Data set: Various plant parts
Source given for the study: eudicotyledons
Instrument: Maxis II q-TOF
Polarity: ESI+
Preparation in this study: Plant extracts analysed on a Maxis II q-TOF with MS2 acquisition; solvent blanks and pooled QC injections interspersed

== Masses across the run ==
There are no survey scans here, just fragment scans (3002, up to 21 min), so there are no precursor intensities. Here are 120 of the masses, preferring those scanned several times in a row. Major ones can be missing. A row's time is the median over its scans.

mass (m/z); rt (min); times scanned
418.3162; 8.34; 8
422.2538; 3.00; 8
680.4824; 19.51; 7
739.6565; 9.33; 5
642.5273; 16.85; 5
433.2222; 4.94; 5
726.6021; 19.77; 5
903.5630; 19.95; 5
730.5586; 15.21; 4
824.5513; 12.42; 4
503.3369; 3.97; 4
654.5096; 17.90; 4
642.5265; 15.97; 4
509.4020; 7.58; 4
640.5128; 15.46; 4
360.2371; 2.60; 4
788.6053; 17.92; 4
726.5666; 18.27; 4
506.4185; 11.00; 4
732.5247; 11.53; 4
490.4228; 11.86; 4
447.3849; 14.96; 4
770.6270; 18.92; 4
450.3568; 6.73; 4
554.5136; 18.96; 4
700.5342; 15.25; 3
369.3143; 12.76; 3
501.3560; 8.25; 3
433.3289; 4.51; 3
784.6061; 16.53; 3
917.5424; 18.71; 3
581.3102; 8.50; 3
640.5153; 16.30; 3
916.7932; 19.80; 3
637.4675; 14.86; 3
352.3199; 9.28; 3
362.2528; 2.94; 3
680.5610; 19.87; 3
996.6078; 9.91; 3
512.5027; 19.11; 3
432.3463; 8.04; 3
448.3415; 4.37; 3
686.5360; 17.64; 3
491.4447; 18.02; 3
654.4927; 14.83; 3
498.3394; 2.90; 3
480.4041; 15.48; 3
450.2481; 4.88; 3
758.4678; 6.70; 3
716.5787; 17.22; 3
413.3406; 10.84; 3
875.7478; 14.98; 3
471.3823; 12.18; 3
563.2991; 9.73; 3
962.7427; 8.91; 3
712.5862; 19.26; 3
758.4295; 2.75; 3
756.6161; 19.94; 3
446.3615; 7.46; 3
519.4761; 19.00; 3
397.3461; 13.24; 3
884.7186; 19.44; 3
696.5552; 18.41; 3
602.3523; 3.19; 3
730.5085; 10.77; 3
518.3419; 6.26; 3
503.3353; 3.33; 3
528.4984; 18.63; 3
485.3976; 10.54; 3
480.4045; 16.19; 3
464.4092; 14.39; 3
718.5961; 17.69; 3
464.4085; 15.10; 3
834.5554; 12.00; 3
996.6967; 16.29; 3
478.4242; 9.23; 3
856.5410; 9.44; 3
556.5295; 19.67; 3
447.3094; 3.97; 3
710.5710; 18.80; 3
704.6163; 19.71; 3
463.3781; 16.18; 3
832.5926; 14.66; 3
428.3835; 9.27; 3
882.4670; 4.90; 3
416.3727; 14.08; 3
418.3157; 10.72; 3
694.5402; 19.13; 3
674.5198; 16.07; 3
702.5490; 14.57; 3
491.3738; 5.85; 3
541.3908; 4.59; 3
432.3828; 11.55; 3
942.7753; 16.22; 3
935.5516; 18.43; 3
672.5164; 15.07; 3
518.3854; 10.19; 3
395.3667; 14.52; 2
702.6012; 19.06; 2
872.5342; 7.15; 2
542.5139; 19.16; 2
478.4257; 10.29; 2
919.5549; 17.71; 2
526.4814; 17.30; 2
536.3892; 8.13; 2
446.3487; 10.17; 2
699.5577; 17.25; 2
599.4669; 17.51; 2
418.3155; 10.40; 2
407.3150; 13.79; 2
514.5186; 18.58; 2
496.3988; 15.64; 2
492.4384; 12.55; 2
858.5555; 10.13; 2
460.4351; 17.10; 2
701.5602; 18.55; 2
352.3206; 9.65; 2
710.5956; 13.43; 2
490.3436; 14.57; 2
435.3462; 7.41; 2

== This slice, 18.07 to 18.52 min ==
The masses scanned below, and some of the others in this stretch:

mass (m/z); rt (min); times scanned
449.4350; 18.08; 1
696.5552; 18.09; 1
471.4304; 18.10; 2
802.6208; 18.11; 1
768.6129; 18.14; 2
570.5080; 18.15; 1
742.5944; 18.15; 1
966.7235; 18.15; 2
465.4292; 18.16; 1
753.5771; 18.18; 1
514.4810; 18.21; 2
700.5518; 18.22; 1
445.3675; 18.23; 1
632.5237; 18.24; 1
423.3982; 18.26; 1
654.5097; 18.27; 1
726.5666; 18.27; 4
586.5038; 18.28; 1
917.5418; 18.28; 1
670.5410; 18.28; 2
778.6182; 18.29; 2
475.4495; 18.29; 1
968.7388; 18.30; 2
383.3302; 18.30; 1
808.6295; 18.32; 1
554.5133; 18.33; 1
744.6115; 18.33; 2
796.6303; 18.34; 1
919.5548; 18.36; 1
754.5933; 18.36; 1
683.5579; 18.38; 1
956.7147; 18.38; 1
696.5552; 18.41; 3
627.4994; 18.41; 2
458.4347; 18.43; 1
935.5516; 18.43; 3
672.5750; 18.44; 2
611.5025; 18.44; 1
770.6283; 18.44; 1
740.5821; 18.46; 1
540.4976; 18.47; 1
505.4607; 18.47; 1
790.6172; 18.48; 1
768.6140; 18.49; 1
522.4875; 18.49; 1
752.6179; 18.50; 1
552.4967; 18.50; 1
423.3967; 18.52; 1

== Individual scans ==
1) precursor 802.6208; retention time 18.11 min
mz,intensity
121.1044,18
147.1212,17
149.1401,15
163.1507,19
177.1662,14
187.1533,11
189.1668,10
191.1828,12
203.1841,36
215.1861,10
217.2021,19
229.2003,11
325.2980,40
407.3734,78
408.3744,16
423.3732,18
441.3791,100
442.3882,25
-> Ion formula probably C48H84NO8+.
Fragment ions: 442.3882 = C26H52NO4+

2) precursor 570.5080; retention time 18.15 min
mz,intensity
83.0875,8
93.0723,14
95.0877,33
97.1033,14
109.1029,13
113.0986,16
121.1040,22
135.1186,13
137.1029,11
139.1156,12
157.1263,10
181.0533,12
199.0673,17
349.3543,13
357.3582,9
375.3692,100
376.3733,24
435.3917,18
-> Ion formula probably C34H68NO5+.

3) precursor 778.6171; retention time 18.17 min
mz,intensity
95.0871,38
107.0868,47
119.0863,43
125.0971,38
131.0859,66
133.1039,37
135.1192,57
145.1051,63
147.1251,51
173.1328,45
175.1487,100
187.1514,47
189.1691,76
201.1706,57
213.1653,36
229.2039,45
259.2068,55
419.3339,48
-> Fragments with one fitting formula: 107.0868 C8H11+, 95.0871 C7H11+. No formula scored well. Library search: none.

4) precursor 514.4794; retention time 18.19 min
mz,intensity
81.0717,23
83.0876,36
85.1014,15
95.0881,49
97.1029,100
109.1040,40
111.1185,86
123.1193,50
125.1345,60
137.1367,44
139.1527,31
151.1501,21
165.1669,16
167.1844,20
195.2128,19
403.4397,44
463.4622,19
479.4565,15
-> Ion formula probably C31H64NO4+. Some main peaks are unassigned, so the spectrum may be mixed.

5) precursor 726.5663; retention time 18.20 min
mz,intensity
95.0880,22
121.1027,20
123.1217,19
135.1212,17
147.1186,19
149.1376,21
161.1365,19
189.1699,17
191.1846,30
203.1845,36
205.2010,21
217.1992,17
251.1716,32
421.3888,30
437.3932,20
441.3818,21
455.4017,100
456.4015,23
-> No formula scored well. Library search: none.

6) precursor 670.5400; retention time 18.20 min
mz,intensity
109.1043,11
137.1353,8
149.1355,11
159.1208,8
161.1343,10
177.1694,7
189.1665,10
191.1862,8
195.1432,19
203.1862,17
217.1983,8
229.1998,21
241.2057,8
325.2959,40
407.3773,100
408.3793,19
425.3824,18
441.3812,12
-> Ion formula probably C40H73NNaO5+. Another ion of the same compound would help confirm this.

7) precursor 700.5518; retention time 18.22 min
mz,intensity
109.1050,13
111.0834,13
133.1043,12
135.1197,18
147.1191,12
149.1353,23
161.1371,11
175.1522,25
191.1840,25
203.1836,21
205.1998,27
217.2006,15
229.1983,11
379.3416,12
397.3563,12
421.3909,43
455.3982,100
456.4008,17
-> Ion formula probably C43H74NO6+. Some main peaks are unassigned, so the spectrum may be mixed.

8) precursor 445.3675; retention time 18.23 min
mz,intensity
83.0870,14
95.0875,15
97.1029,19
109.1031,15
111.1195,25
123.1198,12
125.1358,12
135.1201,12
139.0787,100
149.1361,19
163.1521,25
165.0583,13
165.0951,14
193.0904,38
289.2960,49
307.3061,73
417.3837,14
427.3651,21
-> Ion formula probably C29H49O3+. A better scan would help confirm this. Some main peaks are unassigned, so the spectrum may be mixed.

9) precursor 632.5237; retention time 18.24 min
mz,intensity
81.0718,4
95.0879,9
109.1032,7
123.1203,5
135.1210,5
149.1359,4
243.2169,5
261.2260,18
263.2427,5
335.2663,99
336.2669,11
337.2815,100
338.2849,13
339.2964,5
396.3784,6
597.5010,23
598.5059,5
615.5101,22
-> Ion formula C39H70NO5+; adduct and structure open. A better scan would help confirm this. Some main peaks are unassigned, so the spectrum may be mixed.

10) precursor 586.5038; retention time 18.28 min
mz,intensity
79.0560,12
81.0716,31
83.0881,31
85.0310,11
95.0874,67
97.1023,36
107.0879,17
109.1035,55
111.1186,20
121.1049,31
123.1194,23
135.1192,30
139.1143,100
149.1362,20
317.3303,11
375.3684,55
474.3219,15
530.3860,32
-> Fragments with one fitting formula: 97.1023 C7H13+, 79.0560 C6H7+. No formula scored well. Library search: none.

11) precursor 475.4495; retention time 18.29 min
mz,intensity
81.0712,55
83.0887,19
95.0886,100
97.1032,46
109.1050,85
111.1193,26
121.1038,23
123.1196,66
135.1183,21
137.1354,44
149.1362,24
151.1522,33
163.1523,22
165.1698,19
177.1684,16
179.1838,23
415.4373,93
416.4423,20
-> Fragments with one fitting formula: 81.0712 C6H9+. No formula scored well. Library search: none.

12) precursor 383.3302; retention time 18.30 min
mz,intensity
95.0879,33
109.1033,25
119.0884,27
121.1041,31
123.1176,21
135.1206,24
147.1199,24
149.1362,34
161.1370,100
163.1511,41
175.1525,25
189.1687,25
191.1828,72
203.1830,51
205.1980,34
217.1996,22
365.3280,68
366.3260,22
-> No formula scored well. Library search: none.

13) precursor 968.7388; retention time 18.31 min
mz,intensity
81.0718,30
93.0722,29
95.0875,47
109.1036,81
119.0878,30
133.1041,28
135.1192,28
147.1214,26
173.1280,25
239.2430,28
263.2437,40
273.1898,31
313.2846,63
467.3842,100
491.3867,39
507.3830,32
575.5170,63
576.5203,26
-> Ion formula probably C55H102NO12+. A better scan would help confirm this. Some main peaks are unassigned, so the spectrum may be mixed.

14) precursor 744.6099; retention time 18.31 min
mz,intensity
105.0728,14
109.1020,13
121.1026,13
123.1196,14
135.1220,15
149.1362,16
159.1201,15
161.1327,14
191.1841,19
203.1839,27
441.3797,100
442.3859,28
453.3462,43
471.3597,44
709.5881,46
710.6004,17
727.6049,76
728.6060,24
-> Ion formula probably C46H82NO6+. A better scan would help confirm this.
Fragment ions: 109.1020 = C8H13+

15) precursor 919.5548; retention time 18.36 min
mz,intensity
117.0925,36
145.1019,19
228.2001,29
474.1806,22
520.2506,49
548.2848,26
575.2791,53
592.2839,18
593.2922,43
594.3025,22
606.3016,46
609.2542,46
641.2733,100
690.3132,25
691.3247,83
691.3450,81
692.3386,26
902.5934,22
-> Fragments with one fitting formula: 117.0925 C6H13O2+. No formula scored well. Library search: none.

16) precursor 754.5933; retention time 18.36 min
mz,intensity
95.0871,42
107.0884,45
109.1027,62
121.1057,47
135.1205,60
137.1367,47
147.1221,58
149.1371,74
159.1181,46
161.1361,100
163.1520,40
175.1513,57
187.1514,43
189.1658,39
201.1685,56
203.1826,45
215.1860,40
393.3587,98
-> Fragments with one fitting formula: 109.1027 C8H13+, 95.0871 C7H11+. No formula scored well. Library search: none.

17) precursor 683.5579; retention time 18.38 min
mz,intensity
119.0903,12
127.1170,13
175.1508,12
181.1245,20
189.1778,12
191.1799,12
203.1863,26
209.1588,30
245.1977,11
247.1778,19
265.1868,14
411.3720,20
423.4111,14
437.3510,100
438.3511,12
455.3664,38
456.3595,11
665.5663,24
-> Ion formula probably C44H75O5+. Another ion of the same compound would help confirm this. Some main peaks are unassigned, so the spectrum may be mixed.

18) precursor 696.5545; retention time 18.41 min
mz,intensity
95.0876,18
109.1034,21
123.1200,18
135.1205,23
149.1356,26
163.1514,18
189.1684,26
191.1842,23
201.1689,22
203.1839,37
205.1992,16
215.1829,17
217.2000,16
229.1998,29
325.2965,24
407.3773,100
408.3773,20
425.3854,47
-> Ion formula probably C44H74NO5+. A better scan would help confirm this. Some main peaks are unassigned, so the spectrum may be mixed.

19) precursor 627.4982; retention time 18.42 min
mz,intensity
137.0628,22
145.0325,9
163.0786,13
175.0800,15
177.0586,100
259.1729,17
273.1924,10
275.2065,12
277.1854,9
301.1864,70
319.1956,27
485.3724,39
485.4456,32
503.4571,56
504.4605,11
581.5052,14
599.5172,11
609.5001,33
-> Ion formula probably C40H67O5+. A better scan would help confirm this. Some main peaks are unassigned, so the spectrum may be mixed.

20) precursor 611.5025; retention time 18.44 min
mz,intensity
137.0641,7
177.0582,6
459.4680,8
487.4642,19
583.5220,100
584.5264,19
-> Ion formula probably C40H67O4+. A better scan would help confirm this. Some main peaks are unassigned, so the spectrum may be mixed.

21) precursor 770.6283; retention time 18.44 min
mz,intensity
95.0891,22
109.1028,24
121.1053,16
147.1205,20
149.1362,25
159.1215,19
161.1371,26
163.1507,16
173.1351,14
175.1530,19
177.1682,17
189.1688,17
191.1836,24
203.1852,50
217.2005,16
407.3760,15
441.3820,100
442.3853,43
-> Ion formula probably C48H84NO6+. Some main peaks are unassigned, so the spectrum may be mixed.

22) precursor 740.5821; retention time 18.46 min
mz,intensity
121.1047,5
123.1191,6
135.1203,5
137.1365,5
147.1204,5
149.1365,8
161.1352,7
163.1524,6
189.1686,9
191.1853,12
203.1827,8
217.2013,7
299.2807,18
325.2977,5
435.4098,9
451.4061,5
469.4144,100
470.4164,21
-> Ion formula probably C44H79NNaO6+. Another ion of the same compound would help confirm this.
Fragment ions: 451.4061 = C27H56NaO3+

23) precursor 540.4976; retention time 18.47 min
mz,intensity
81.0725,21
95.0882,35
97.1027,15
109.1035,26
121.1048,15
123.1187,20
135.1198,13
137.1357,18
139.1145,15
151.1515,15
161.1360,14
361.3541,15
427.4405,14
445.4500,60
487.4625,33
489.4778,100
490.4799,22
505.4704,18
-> Ion formula probably C33H66NO4+.

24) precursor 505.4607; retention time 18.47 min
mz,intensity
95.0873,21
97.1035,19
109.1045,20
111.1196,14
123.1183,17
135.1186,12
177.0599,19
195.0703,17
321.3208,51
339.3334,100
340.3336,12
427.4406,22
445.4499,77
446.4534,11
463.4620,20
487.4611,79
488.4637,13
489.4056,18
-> No formula scored well. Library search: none.

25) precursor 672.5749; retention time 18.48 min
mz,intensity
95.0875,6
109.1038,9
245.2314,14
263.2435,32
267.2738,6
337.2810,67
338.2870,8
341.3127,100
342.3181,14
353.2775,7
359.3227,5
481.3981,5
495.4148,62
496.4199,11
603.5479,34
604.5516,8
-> Ion formula C39H78NO7+; adduct and structure open. A better scan would help confirm this. Some main peaks are unassigned, so the spectrum may be mixed.

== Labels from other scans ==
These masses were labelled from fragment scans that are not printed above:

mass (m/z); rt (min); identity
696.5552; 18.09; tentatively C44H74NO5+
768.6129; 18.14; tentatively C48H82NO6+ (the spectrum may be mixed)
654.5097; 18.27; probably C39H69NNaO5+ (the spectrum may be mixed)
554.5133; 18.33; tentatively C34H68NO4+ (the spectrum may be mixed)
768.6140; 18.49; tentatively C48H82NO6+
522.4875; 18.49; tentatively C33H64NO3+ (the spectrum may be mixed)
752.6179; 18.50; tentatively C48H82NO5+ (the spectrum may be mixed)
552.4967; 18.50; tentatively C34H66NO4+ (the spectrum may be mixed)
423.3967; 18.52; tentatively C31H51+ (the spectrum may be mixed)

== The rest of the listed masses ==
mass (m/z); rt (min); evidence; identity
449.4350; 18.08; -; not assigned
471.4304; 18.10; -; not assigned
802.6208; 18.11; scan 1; tentatively C48H84NO8+
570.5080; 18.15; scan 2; tentatively C34H68NO5+
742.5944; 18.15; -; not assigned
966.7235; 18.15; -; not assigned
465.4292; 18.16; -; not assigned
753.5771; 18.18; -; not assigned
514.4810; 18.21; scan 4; tentatively C31H64NO4+ (the spectrum may be mixed)
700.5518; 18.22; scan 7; tentatively C43H74NO6+ (the spectrum may be mixed)
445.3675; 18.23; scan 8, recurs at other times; tentatively C29H49O3+ (the spectrum may be mixed) (perhaps background, or a peak's tail)
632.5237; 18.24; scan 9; probably C39H70NO5+ (the spectrum may be mixed)
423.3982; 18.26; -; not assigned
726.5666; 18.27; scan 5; not assigned
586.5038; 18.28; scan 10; not assigned
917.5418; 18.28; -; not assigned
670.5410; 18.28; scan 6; tentatively C40H73NNaO5+
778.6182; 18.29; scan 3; not assigned
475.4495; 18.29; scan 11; not assigned
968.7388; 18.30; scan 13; tentatively C55H102NO12+ (the spectrum may be mixed)
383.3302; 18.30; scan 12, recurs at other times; not assigned (perhaps background, or a peak's tail)
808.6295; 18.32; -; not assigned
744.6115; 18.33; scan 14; tentatively C46H82NO6+
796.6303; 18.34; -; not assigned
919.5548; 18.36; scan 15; not assigned
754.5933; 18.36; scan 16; not assigned
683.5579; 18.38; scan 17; tentatively C44H75O5+ (the spectrum may be mixed)
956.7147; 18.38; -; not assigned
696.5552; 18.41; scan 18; tentatively C44H74NO5+ (the spectrum may be mixed)
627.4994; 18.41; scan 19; tentatively C40H67O5+ (the spectrum may be mixed)
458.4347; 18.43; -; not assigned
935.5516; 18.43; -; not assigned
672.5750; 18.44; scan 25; probably C39H78NO7+ (the spectrum may be mixed)
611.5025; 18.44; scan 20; tentatively C40H67O4+ (the spectrum may be mixed)
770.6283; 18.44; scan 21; tentatively C48H84NO6+ (the spectrum may be mixed)
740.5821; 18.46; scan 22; tentatively C44H79NNaO6+
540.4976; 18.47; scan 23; tentatively C33H66NO4+
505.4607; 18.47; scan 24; not assigned
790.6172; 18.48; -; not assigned